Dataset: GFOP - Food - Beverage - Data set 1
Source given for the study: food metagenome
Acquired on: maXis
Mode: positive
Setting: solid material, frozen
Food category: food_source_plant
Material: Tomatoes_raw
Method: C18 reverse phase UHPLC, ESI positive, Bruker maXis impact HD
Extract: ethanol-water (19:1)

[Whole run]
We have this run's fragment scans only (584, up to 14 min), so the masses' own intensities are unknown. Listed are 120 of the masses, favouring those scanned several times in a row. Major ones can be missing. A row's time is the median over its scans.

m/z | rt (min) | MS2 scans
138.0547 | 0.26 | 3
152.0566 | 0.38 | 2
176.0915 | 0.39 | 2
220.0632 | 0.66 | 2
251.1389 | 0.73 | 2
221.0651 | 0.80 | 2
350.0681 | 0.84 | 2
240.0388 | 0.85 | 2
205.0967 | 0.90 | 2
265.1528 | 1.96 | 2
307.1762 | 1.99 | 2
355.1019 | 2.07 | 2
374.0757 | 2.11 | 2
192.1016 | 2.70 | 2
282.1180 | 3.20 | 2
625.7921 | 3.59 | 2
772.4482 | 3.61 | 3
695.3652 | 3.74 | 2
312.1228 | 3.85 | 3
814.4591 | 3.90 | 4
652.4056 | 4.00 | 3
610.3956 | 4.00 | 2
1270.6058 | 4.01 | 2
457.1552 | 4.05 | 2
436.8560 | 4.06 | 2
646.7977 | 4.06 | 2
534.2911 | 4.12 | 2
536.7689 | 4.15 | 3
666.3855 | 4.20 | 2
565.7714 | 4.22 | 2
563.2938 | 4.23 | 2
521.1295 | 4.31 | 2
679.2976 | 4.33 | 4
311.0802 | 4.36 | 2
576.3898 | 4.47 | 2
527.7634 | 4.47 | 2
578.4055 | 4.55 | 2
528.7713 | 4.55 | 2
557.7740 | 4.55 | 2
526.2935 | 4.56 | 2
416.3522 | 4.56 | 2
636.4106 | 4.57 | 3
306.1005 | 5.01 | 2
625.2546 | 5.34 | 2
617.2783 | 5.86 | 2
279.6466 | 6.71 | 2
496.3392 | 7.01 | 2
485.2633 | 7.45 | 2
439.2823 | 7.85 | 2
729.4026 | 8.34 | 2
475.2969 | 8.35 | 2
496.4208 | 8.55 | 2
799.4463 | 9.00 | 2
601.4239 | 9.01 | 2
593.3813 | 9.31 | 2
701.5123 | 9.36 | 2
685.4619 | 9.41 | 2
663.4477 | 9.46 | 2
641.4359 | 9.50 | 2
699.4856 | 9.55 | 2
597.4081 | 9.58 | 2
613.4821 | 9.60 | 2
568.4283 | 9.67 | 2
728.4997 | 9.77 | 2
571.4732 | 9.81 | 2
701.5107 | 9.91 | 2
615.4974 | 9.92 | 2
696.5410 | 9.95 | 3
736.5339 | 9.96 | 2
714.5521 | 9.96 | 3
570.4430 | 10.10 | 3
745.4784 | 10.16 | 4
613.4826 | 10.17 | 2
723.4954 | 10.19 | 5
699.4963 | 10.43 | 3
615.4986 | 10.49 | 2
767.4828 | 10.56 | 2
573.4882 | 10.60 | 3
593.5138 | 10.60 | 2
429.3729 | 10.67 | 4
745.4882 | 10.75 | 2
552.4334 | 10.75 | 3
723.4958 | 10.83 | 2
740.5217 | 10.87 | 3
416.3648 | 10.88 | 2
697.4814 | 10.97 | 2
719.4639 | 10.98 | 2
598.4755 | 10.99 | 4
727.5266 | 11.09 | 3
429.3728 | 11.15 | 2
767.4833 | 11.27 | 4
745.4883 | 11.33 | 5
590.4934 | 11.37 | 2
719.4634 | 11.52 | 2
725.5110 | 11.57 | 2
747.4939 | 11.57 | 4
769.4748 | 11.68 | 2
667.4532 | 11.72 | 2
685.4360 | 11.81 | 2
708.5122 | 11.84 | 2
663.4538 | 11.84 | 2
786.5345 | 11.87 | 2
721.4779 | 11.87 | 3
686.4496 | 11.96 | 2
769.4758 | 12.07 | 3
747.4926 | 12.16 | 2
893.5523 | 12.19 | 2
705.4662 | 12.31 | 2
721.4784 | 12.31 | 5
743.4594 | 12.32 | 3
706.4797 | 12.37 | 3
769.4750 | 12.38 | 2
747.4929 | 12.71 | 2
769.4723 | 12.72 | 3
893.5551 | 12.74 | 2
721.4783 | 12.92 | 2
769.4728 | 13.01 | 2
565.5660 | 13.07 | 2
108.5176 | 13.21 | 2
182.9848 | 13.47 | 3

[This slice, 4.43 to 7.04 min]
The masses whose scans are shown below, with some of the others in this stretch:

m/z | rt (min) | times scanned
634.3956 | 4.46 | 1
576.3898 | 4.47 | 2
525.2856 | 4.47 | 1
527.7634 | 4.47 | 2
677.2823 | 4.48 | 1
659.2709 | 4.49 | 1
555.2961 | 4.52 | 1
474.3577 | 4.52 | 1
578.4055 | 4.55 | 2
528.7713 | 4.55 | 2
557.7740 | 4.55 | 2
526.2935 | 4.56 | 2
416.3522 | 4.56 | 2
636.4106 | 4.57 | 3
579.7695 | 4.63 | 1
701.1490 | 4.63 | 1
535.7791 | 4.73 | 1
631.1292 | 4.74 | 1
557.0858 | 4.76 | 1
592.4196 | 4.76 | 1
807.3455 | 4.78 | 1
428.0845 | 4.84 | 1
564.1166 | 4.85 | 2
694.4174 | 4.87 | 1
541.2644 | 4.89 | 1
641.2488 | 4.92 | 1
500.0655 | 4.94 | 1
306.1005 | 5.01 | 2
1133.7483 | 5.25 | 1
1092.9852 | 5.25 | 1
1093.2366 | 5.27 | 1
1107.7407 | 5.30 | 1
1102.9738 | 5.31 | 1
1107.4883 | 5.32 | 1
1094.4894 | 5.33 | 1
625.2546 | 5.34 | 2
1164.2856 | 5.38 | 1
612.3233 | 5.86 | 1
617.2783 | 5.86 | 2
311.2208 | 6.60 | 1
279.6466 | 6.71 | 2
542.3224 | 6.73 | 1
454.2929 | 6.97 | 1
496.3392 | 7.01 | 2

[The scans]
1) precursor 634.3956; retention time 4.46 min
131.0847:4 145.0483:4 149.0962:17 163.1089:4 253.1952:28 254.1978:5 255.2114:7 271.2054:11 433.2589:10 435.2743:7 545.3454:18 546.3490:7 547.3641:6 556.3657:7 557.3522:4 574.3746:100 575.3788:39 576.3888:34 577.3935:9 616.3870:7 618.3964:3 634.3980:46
Ion C35H56NO9+, likely [M+H]+ of C35H55NO9; structure open. Confidence 0.95.
Structure candidates for C35H55NO9 [M+H]+, most likely first:
  19% CC(=O)OC1CC(C)CNC12OC1CC3C4CC=C5CC(OC6OC(CO)C(O)C(O)C6O)CCC5(C)C4CCC3(C)C1C2C (in silico)
  81% other
Fragment ions:
  149.0962 C10H13O+
  253.1952 C19H25+
  255.2114 C19H27+
  271.2054 C19H27O+
  433.2589 C25H37O6+
  435.2743 C25H39O6+
  545.3454 C32H49O7+ loss of C3H7NO2
  574.3746 C33H52NO7+ loss of C2H4O2
  576.3888 C33H54NO7+ loss of C2H2O2
  634.3980 C35H56NO9+ precursor

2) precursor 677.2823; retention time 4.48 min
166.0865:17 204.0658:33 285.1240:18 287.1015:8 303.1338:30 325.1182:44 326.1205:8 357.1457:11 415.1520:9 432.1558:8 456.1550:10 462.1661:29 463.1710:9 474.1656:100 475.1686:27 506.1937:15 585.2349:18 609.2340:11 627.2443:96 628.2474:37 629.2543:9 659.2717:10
Ion C35H41N4O10+, likely [M+H]+ of C35H40N4O10; structure open. Confidence 0.99.
Structure candidates for C35H40N4O10 [M+H]+, most likely first:
  11% Ep-PxB-3, COC(=O)C1C(=O)c2c([nH]c(Cc3[nH]c(C=O)c(C)c3CCO)c2C)C1c1[nH]c(C=C2NC(=O)C(C(O)CO)=C2C)c(C)c1CCC(=O)O (in silico)
  89% other
Fragment ions:
  166.0865 C9H12NO2+
  204.0658 C11H10NO3+
  285.1240 C16H17N2O3+
  287.1015 C15H15N2O4+
  303.1338 C16H19N2O4+
  325.1182 C18H17N2O4+
  357.1457 C19H21N2O5+
  432.1558 C24H22N3O5+
  456.1550 C26H22N3O5+
  462.1661 C25H24N3O6+
  474.1656 C26H24N3O6+
  585.2349 C32H33N4O7+ loss of C3H8O3
  609.2340 C34H33N4O7+
  627.2443 C34H35N4O8+
  659.2717 C35H39N4O9+ loss of H2O

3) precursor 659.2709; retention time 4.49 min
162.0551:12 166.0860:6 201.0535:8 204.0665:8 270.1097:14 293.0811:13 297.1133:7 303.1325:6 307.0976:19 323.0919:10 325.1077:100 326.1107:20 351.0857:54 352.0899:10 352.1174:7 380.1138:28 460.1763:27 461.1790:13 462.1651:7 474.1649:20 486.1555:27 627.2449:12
Ion C35H39N4O9+, likely [M+H]+ of C35H38N4O9; structure open. A better scan would help confirm this. Confidence 0.84.
Structure candidates for C35H38N4O9 [M+H]+, most likely first:
  11% COC(=O)C1C(=O)c2c([nH]c(Cc3[nH]c(C=O)c(C)c3CCO)c2C)C1c1[nH]c(C=C2NC(=O)C(C3CO3)=C2C)c(C)c1CCC(=O)O (in silico)
  89% other
Fragment ions:
  162.0551 C9H8NO2+
  166.0860 C9H12NO2+
  201.0535 C12H9O3+
  303.1325 C16H19N2O4+
  352.1174 C20H18NO5+
  380.1138 C21H18NO6+
  460.1763 C27H26NO6+
  462.1651 C25H24N3O6+
  474.1649 C26H24N3O6+
  486.1555 C28H24NO7+
  627.2449 C34H35N4O8+ loss of CH4O

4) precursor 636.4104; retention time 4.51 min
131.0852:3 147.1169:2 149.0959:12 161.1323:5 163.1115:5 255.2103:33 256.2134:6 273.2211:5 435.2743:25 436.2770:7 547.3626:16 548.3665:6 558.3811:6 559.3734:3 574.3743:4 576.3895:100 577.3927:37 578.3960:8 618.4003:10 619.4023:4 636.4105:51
Ion C35H58NO9+, likely [M+H]+ of C35H57NO9; structure open. Confidence 0.95.
Structure candidates for C35H57NO9 [M+H]+, most likely first:
  19% CC(=O)OC1CC(C)CNC12OC1CC3C4CCC5CC(OC6OC(CO)C(O)C(O)C6O)CCC5(C)C4CCC3(C)C1C2C (in silico)
  81% other
Fragment ions:
  149.0959 C10H13O+
  161.1323 C12H17+
  163.1115 C11H15O+
  255.2103 C19H27+
  273.2211 C19H29O+
  435.2743 C25H39O6+
  547.3626 C32H51O7+ loss of C3H7NO2
  576.3895 C33H54NO7+ loss of C2H4O2
  618.4003 C35H56NO8+ loss of H2O
  636.4105 C35H58NO9+ precursor

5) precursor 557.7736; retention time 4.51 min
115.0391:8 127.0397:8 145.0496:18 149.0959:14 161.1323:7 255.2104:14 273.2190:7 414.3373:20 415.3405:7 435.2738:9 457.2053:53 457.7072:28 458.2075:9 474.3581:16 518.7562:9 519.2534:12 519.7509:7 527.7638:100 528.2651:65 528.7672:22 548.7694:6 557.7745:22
Neutral losses: CH2O to 527.7638. Small ions: 161.1323 C12H17+, 149.0959 C10H13O+, 115.0391 C5H7O3+. Formula: undetermined. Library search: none.

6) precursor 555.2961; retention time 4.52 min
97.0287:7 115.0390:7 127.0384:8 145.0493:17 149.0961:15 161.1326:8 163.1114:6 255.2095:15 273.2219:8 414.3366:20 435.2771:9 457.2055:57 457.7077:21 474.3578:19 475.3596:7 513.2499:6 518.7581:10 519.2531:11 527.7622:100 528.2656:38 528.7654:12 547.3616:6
Small ions: 161.1326 C12H17+, 149.0961 C10H13O+, 115.0390 C5H7O3+, 97.0287 C5H5O2+. Formula: undetermined. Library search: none.

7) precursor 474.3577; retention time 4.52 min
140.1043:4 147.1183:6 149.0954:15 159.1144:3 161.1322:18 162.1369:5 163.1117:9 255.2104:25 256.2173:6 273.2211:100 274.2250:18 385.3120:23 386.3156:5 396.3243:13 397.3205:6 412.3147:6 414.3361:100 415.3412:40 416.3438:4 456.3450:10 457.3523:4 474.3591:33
Composition C29H48NO4+; not identified further. Confidence 0.99.
Fragment ions:
  149.0954 C10H13O+
  161.1322 C12H17+
  163.1117 C11H15O+
  255.2104 C19H27+
  273.2211 C19H29O+
  396.3243 C27H42NO+ loss of C2H6O3
  414.3361 C27H44NO2+ loss of C2H4O2
  456.3450 C29H46NO3+ loss of H2O
  474.3591 C29H48NO4+ precursor

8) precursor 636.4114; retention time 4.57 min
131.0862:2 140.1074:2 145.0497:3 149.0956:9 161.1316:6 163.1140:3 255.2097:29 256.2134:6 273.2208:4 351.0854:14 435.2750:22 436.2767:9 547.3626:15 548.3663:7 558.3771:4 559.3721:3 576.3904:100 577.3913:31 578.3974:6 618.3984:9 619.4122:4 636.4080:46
Ion C35H58NO9+, likely [M+H]+ of C35H57NO9; structure open. Confidence 0.94.
Structure candidates for C35H57NO9 [M+H]+, most likely first:
  19% CC(=O)OC1CC(C)CNC12OC1CC3C4CCC5CC(OC6OC(CO)C(O)C(O)C6O)CCC5(C)C4CCC3(C)C1C2C (in silico)
  81% other
Fragment ions:
  149.0956 C10H13O+
  161.1316 C12H17+
  255.2097 C19H27+
  435.2750 C25H39O6+
  547.3626 C32H51O7+ loss of C3H7NO2
  558.3771 C33H52NO6+ loss of C2H6O3
  576.3904 C33H54NO7+ loss of C2H4O2
  618.3984 C35H56NO8+ loss of H2O
  636.4080 C35H58NO9+ precursor

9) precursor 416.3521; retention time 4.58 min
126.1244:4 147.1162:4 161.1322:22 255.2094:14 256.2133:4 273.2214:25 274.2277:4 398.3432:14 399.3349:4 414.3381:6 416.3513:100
C27H45NO2, [M+H]+: Tomatidine or an isomer (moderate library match). CC1CCC2(NC1)OC1CC3C4CCC5CC(O)CCC5(C)C4CCC3(C)C1C2C.
Fragment ions:
  147.1162 C11H15+
  161.1322 C12H17+
  255.2094 C19H27+
  273.2214 C19H29O+
  398.3432 C27H44NO+ loss of H2O
  416.3513 C27H46NO2+ precursor

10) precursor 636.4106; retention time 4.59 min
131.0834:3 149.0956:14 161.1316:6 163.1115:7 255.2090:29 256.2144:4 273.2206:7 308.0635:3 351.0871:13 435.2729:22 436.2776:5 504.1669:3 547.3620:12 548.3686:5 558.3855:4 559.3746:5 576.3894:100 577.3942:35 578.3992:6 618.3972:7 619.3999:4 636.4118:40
Ion C35H58NO9+, likely [M+H]+ of C35H57NO9; structure open. Confidence 0.93.
Structure candidates for C35H57NO9 [M+H]+, most likely first:
  19% CC(=O)OC1CC(C)CNC12OC1CC3C4CCC5CC(OC6OC(CO)C(O)C(O)C6O)CCC5(C)C4CCC3(C)C1C2C (in silico)
  81% other
Fragment ions:
  149.0956 C10H13O+
  161.1316 C12H17+
  163.1115 C11H15O+
  255.2090 C19H27+
  273.2206 C19H29O+
  435.2729 C25H39O6+
  547.3620 C32H51O7+ loss of C3H7NO2
  576.3894 C33H54NO7+ loss of C2H4O2
  618.3972 C35H56NO8+ loss of H2O
  636.4118 C35H58NO9+ precursor

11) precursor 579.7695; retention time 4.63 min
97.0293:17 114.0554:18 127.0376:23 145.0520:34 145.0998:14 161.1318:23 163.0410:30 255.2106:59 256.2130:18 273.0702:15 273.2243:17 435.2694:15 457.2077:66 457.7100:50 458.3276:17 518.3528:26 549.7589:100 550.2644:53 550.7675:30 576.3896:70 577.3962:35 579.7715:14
Neutral losses: CH2O to 549.7589. Small ions: 161.1318 C12H17+, 114.0554 C5H8NO2+. Formula: undetermined. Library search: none.

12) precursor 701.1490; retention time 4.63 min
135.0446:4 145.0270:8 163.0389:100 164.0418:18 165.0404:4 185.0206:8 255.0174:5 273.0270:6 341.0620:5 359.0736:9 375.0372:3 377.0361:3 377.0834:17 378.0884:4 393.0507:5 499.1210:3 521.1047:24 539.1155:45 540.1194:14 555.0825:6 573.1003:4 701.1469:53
Tentatively 3,4,5-tricaffeoylquinic acid, O=C(C=Cc1ccc(O)c(O)c1)OC1CC(O)(C(=O)O)CC(OC(=O)C=Cc2ccc(O)c(O)c2)C1OC(=O)C=Cc1ccc(O)c(O)c1 (C34H30O15, [M+Na]+). Confidence 0.52.
Structure candidates for C34H30O15 [M+Na]+, most likely first:
  52% 3,4,5-tricaffeoylquinic acid, O=C(C=Cc1ccc(O)c(O)c1)OC1CC(O)(C(=O)O)CC(OC(=O)C=Cc2ccc(O)c(O)c2)C1OC(=O)C=Cc1ccc(O)c(O)c1
  11% 1,3,5-Tricaffeoylquinic acid, O=C(C=Cc1ccc(O)c(O)c1)OC1CC(OC(=O)C=Cc2ccc(O)c(O)c2)(C(=O)O)CC(OC(=O)C=Cc2ccc(O)c(O)c2)C1O
  5% O=C(C=Cc1ccc(O)c(O)c1)OC1CC(OC(=O)C=Cc2ccc(O)c(O)c2)(C(=O)O)CC(O)C1OC(=O)C=Cc1ccc(O)c(O)c1
  5% O=C(C=Cc1ccc(O)c(O)c1)OC1CCC(O)(C(=O)O)C(OC(=O)C=Cc2ccc(O)c(O)c2)C1OC(=O)C=Cc1ccc(O)c(O)c1
  27% other
Fragment ions:
  163.0389 C9H7O3+
  185.0206 C9H6NaO3+
  341.0620 C16H14NaO7+
  359.0736 C16H16NaO8+
  377.0834 C16H18NaO9+
  701.1469 C34H30NaO15+ precursor

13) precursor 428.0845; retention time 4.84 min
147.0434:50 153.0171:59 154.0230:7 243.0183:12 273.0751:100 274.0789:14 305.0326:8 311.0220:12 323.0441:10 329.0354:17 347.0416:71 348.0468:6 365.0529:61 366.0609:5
Formula: undetermined. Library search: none.

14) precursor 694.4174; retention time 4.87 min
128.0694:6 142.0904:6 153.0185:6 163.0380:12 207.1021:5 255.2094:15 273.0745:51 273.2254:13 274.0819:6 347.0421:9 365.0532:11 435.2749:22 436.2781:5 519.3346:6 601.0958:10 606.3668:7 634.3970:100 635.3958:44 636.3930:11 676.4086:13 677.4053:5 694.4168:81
Neutral losses: H2O to 676.4086, C2H4O2 to 634.3970. Formula: undetermined. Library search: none.

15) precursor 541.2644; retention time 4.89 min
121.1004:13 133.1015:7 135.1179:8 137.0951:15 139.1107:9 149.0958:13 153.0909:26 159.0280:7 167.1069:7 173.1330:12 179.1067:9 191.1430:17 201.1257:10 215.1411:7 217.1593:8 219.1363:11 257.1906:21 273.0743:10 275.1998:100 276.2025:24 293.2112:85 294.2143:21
Ion C27H41O11+, likely [M+H]+ of C27H40O11; structure open. Confidence 0.78.
Fragment ions:
  121.1004 C9H13+
  133.1015 C10H13+
  137.0951 C9H13O+
  139.1107 C9H15O+
  149.0958 C10H13O+
  153.0909 C9H13O2+
  159.0280 C6H7O5+
  167.1069 C10H15O2+
  173.1330 C13H17+
  179.1067 C11H15O2+
  191.1430 C13H19O+
  217.1593 C15H21O+
  257.1906 C18H25O+
  273.0743 C15H13O5+
  275.1998 C18H27O2+
  293.2112 C18H29O3+

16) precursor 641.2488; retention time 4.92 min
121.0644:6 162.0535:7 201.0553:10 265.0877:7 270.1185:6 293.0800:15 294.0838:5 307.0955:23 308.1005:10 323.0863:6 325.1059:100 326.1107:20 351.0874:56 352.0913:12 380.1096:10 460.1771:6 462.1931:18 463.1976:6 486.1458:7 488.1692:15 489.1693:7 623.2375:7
Ion C36H37N2O9+, likely [M+H]+ of C36H36N2O9; structure open. Confidence 0.97.
Structure candidates for C36H36N2O9 [M+H]+, most likely first:
  15% COc1cc(C2Oc3c(OC)cc(C=CC(=O)NCCc4ccc(O)cc4)cc3C2C(=O)NCC(O)c2ccc(O)cc2)ccc1O (in silico)
  85% other
Fragment ions:
  121.0644 C8H9O+
  201.0553 C12H9O3+
  270.1185 C9H20NO8+
  293.0800 C18H13O4+
  307.0955 C19H15O4+
  325.1059 C19H17O5+
  351.0874 C20H15O6+
  380.1096 C18H20O9+•
  462.1931 C30H26N2O3+•
  488.1692 C28H26NO7+
  489.1693 C32H25O5+
  623.2375 C36H35N2O8+ loss of H2O

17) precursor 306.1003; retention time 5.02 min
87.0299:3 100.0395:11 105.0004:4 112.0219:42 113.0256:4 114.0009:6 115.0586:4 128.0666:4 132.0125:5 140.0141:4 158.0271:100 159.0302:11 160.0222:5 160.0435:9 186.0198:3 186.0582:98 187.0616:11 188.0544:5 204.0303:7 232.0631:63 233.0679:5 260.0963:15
Best ion formula, uncertain: C12H20NO6S+. Confidence 0.63.
Fragment ions:
  100.0395 C4H6NO2+
  105.0004 C3H5O2S+
  112.0219 C5H6NS+
  114.0009 C4H4NOS+
  158.0271 C6H8NO2S+
  160.0222 C9H6NS+
  186.0582 C8H12NO2S+
  188.0544 C7H10NO5+
  232.0631 C9H14NO4S+ loss of C3H6O2

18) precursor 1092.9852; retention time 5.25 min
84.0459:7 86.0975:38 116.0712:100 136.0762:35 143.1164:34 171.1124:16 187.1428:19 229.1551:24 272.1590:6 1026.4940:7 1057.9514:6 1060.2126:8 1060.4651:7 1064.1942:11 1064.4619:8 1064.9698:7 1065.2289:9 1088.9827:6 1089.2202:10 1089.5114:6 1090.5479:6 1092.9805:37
Small ions: 136.0762 C8H10NO+, 116.0712 C5H10NO2+. Formula: undetermined. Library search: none.

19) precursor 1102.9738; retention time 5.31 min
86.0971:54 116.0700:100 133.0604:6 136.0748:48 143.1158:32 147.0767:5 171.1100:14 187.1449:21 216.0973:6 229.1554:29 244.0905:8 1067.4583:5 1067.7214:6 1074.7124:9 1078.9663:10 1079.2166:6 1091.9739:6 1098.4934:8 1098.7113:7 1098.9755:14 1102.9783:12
Small ions: 116.0700 C5H10NO2+, 86.0971 C5H12N+. Formula: undetermined. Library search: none.

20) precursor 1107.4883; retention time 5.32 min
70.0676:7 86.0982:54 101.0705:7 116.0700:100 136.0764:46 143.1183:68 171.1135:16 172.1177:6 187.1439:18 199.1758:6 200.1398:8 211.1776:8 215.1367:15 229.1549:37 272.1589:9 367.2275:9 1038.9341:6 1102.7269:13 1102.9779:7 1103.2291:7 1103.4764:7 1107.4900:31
Small ions: 143.1183 C7H15N2O+, 116.0700 C5H10NO2+, 101.0705 C4H9N2O+. Formula: undetermined. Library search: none.

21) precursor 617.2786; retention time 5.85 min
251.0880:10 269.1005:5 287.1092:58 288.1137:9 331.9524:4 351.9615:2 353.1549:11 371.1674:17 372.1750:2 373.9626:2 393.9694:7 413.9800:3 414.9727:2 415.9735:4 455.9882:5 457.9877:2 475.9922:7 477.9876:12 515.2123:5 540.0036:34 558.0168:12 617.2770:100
Ion C27H46NaO14+, likely [M+Na]+ of C27H46O14; structure open. Confidence 0.96.
Fragment ions:
  251.0880 C11H16NaO5+
  287.1092 C11H20NaO7+
  353.1549 C16H26NaO7+
  371.1674 C16H28NaO8+
  515.2123 C24H35O12+
  617.2770 C27H46NaO14+ precursor

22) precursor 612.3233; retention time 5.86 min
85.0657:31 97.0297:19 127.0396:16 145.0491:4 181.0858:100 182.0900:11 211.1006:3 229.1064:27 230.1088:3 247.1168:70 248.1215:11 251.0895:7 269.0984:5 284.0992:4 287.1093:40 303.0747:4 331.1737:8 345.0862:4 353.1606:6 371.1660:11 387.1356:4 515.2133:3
Comes out with scan 21, and together they fit one molecule, C27H46O14, as [M+Na]+ there and [M+NH4]+ here. So this ion is probably C27H50NO14+.
Fragment ions:
  127.0396 C6H7O3+
  145.0491 C6H9O4+
  181.0858 C10H13O3+
  229.1064 C11H17O5+
  247.1168 C11H19O6+
  331.1737 C16H27O7+

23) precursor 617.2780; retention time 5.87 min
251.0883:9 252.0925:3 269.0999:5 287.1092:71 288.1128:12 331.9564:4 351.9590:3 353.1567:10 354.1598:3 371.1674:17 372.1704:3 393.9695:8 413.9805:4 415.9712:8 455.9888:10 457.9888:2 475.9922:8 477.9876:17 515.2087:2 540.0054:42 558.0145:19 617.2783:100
Ion C27H46NaO14+, likely [M+Na]+ of C27H46O14; structure open.

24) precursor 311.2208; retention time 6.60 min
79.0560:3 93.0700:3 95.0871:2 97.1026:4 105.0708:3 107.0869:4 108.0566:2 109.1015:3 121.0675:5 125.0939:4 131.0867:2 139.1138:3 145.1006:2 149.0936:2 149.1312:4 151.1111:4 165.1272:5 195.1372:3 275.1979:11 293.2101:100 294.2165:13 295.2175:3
Ion C18H31O4+, likely [M+H]+ of C18H30O4; structure open. Confidence 0.95. Likely class: Fatty Acyls.
Fragment ions:
  149.1312 C11H17+
  151.1111 C10H15O+
  165.1272 C11H17O+
  293.2101 C18H29O3+ loss of H2O

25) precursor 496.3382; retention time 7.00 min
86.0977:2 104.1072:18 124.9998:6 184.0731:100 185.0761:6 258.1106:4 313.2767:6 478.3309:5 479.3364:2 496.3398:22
lysophosphatidylcholine; LPC 16:0; C24H50NO7P; [M+H]+.
Fragment ions:
  104.1072 C5H14NO+
  124.9998 C2H6O4P+
  184.0731 C5H15NO4P+
  258.1106 C8H21NO6P+
  478.3309 C24H49NO6P+ loss of H2O
  496.3398 C24H51NO7P+ precursor

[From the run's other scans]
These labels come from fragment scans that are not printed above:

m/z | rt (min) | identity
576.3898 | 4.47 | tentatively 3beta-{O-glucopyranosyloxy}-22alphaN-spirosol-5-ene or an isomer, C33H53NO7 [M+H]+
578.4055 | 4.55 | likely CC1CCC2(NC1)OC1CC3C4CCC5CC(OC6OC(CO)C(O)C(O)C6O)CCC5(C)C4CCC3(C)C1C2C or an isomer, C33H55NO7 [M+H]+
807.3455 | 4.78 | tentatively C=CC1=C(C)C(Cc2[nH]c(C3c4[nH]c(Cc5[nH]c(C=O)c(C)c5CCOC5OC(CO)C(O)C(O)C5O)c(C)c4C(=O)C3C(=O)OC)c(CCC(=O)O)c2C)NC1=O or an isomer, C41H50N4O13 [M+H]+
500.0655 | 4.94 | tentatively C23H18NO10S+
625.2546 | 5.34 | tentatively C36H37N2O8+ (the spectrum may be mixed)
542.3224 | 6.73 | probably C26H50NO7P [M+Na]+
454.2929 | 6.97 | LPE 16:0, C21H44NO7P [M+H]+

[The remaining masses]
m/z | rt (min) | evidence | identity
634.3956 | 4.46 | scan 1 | probably C35H55NO9 [M+H]+
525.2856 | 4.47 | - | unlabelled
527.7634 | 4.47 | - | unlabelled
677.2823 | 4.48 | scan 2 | probably C35H40N4O10 [M+H]+
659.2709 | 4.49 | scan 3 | probably C35H38N4O9 [M+H]+
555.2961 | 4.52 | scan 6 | unlabelled
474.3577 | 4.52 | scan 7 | C29H48NO4+
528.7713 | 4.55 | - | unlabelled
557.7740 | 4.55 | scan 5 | unlabelled
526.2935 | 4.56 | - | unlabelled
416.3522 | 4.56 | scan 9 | tentatively Tomatidine or an isomer, C27H45NO2 [M+H]+
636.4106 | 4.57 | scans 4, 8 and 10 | probably C35H57NO9 [M+H]+
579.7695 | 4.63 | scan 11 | unlabelled
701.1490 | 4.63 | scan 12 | tentatively 3,4,5-tricaffeoylquinic acid, C34H30O15 [M+Na]+
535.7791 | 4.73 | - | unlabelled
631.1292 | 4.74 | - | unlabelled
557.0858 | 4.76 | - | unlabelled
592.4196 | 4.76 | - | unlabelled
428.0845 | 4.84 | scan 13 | unlabelled
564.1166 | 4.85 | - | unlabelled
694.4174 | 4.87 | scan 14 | unlabelled
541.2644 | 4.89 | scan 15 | probably C27H40O11 [M+H]+
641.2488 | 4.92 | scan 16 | probably C36H36N2O9 [M+H]+
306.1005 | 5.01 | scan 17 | tentatively C12H20NO6S+
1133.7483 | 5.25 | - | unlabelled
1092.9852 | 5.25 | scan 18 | unlabelled
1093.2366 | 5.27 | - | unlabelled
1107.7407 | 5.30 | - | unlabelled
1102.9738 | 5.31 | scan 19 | unlabelled
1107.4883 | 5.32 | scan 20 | unlabelled
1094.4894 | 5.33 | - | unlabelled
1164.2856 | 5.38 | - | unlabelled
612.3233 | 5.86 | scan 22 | probably C27H46O14 [M+NH4]+
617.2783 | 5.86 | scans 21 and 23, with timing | probably [M+Na]+ of the molecule that gives 612.3233 (C27H46O14)
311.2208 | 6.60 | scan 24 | probably C18H30O4 [M+H]+
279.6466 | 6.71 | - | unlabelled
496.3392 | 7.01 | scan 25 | LPC 16:0, C24H50NO7P [M+H]+

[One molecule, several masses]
- At 5.86 min, 2 masses probably come from one molecule, C27H46O14: 612.3233 [M+NH4]+ and 617.2783 [M+Na]+.